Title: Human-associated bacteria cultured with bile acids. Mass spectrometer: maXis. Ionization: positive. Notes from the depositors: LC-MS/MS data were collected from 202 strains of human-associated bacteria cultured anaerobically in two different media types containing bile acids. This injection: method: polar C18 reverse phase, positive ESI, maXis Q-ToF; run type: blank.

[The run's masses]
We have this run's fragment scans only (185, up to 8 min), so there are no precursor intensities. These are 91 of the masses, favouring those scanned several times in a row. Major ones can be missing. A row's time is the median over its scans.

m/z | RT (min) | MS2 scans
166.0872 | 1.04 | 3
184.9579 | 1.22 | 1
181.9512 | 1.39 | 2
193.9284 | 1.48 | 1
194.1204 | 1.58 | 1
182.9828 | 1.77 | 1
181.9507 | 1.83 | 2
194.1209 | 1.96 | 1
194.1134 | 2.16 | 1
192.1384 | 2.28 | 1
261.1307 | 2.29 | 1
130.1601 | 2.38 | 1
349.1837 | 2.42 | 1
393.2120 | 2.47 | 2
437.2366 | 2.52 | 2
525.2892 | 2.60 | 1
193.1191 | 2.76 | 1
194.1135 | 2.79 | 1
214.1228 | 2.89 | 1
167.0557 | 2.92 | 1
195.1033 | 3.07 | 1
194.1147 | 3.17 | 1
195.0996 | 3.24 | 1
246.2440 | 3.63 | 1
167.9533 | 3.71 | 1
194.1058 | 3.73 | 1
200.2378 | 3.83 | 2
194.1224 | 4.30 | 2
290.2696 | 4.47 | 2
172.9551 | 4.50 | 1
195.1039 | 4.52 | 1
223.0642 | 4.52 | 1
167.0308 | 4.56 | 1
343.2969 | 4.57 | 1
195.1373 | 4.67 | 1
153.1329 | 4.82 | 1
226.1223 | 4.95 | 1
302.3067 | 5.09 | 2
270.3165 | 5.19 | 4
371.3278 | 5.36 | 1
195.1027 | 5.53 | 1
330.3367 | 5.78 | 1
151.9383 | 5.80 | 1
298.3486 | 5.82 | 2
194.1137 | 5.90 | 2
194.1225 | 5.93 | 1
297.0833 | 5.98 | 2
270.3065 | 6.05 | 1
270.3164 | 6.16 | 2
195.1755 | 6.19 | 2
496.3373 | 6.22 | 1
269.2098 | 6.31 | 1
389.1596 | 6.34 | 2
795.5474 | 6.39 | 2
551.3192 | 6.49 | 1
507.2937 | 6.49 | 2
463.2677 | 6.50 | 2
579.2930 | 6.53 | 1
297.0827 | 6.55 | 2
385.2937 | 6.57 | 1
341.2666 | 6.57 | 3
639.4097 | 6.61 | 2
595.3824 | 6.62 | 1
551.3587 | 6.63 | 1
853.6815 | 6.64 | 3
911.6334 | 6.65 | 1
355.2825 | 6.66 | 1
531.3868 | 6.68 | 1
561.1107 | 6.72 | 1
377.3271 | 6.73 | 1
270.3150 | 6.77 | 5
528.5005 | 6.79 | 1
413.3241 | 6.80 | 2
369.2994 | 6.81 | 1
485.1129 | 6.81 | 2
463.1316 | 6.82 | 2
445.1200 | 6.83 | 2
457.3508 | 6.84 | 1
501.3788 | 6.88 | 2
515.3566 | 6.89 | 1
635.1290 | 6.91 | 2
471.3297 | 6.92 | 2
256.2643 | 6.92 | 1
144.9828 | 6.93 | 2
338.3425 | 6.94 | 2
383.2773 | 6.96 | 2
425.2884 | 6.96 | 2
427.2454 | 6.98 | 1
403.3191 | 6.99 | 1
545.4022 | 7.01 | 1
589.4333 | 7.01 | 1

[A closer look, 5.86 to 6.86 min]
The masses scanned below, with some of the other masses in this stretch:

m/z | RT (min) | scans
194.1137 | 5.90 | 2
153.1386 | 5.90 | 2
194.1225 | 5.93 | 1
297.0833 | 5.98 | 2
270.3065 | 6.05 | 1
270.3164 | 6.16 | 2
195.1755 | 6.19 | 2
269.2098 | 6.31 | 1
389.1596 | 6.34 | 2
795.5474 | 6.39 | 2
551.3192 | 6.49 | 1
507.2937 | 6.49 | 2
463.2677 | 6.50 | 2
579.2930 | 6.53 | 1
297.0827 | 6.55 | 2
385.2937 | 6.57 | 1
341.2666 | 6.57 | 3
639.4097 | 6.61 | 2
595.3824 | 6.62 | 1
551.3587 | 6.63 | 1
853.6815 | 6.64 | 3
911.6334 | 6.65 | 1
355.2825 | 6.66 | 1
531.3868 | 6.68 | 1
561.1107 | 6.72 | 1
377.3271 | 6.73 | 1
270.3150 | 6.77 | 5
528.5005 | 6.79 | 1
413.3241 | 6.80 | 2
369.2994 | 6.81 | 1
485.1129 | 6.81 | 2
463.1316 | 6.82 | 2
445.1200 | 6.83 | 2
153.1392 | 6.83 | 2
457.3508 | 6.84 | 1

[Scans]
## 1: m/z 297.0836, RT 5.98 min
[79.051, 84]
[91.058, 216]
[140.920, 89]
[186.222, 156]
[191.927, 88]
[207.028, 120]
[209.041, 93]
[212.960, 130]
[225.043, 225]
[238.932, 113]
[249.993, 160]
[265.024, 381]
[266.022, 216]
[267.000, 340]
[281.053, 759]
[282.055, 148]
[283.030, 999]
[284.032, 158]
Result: Likely siloxane background ion. This scan alone may not settle the call.

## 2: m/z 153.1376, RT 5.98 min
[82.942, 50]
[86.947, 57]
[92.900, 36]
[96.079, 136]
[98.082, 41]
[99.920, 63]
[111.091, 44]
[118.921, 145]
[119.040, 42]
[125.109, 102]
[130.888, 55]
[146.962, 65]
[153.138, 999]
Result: Ion formula probably C9H17N2+. This scan alone may not settle the call.

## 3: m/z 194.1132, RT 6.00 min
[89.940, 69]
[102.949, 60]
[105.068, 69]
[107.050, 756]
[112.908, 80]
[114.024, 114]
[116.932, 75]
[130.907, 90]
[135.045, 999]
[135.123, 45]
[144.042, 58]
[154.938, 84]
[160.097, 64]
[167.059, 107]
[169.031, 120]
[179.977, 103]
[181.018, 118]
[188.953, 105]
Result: Unknown.

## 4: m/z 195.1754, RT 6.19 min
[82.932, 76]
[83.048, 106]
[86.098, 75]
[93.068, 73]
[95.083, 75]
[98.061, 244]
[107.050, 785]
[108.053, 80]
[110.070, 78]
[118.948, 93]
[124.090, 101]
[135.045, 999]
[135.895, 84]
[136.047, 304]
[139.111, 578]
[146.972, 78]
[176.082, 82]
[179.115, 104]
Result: Ion C13H23O+, likely [M+H]+ of C13H22O; structure open. Much of the strong signal is not assigned to this ion.

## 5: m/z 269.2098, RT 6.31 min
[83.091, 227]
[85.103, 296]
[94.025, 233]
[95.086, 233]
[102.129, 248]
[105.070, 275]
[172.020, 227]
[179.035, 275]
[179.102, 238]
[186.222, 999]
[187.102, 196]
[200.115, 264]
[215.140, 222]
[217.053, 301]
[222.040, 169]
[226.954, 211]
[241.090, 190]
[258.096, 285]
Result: Low-mass fragments fit 102.129 C6H16N+, 95.086 C7H11+.

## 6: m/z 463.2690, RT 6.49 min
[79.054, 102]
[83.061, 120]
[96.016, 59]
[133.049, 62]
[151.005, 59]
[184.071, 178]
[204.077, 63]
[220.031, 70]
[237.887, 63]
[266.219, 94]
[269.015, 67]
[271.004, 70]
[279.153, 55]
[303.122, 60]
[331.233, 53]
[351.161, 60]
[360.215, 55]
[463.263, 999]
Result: Low-mass fragments fit 83.061 C4H7N2+, 79.054 C6H7+.

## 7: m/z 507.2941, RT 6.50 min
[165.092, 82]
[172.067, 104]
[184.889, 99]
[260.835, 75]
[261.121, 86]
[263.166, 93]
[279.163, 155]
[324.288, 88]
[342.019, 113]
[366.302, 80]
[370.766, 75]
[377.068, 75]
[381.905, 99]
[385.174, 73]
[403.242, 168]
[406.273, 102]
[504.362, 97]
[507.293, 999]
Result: Ion formula probably C26H44NaO8+. This scan alone may not settle the call.

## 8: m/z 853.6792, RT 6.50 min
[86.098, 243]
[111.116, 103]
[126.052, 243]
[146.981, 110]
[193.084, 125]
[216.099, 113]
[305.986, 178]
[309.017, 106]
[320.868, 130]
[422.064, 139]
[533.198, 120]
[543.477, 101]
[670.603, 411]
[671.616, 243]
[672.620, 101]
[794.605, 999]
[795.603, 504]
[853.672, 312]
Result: Probably SM 42:1;O3, C47H95N2O7P, as [M+Na]+. This scan alone may not settle the call.
Fragment ions:
111.116: C8H15+
126.052: C4H9NNaO2+
193.084: C9H14NaO3+
794.605: C44H86NNaO7P+ (C3H9N lost)
795.603: C43H85N2NaO7P+ (C4H10 lost)
853.672: precursor

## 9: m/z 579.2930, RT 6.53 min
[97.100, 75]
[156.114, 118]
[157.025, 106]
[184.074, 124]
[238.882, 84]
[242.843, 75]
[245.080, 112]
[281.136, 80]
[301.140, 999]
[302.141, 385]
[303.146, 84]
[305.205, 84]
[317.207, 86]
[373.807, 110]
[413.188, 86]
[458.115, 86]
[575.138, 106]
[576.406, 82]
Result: Ion formula probably C32H44NaO8+.
Fragment ions:
97.100: C7H13+
245.080: C14H13O4+
281.136: C13H22NaO5+
301.140: C16H22NaO4+
317.207: C18H30NaO3+

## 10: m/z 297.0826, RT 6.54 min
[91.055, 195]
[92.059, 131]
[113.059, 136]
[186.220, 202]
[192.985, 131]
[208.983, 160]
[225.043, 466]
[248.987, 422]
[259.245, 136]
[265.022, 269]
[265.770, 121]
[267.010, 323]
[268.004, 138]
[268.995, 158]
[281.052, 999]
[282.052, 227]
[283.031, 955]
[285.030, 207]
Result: Likely siloxane background ion. This scan alone may not settle the call.

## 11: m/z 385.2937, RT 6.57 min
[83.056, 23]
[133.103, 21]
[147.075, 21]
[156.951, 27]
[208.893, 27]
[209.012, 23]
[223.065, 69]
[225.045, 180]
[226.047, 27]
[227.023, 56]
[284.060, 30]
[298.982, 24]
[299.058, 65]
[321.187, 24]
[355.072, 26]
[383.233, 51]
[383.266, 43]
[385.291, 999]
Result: Likely siloxane background ion. This scan alone may not settle the call.

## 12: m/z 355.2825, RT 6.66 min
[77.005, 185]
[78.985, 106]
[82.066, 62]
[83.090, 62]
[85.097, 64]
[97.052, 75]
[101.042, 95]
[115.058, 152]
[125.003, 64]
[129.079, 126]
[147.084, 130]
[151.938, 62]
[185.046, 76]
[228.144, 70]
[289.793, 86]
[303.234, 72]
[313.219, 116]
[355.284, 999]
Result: Ion formula probably C21H39O4+. This scan alone may not settle the call.

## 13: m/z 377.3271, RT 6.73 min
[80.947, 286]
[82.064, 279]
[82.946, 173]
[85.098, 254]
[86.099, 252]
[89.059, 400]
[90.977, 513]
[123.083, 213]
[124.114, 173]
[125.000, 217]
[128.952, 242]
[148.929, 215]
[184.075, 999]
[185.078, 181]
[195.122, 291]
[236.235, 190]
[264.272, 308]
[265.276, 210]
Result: Low-mass fragments fit 89.059 C4H9O2+, 82.064 C5H8N+. Often a marker: 89.059 (polyethylene glycol unit); isomers are possible.

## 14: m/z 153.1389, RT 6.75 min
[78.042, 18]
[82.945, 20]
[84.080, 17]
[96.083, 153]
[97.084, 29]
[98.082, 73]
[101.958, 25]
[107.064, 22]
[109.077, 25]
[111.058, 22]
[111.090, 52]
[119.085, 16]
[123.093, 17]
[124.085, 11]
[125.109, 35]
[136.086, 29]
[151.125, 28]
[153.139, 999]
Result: The ion is C9H17N2+.

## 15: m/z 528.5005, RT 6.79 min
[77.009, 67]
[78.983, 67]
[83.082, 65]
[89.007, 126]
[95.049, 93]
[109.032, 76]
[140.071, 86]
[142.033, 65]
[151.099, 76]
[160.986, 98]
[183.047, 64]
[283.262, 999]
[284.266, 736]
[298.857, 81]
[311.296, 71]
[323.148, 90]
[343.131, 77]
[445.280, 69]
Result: The ion is C32H66NO4+. Likely class: Fatty Acyls. This scan alone may not settle the call.
Fragment ions:
95.049: C6H7O+
283.262: C18H35O2+

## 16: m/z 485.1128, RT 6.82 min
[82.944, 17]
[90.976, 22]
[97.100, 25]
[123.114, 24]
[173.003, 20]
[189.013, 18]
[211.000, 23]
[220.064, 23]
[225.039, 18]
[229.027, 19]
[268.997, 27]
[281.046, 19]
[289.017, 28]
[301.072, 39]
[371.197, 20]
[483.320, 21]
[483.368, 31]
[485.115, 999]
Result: Low-mass fragments fit 97.100 C7H13+.

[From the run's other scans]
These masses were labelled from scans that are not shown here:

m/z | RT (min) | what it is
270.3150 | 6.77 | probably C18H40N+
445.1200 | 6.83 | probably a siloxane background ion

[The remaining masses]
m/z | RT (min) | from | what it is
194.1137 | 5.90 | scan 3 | no label
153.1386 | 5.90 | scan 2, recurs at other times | tentatively C9H17N2+ (perhaps background, or a peak's tail)
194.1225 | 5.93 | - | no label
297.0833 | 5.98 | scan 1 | probably a siloxane background ion
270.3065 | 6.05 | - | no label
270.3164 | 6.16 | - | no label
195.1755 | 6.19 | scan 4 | probably C13H22O [M+H]+ (the spectrum may be mixed)
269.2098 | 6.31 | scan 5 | no label
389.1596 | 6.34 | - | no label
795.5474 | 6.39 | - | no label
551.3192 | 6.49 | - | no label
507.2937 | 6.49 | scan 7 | tentatively C26H44NaO8+
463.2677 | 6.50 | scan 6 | no label
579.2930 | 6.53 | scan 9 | tentatively C32H44NaO8+
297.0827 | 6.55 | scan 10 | probably a siloxane background ion
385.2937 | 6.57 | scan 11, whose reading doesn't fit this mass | no label
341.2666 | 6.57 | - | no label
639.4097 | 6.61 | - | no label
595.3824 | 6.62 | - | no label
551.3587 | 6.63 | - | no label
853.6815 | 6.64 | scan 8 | likely SM 42:1;O3, C47H95N2O7P [M+Na]+
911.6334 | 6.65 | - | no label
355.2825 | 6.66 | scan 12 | tentatively C21H39O4+
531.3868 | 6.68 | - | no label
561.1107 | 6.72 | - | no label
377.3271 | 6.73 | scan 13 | no label
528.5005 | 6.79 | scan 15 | probably C32H66NO4+
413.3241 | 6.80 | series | probably a PEG-type polymer or detergent, one of a series with steps of C2H4O
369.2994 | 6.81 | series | probably a PEG-type polymer or detergent, one of a series with steps of C2H4O
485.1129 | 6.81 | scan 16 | no label
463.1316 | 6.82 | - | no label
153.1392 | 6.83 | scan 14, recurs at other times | probably C9H17N2+ (perhaps background, or a peak's tail)
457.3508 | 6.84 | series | probably a PEG-type polymer or detergent, one of a series with steps of C2H4O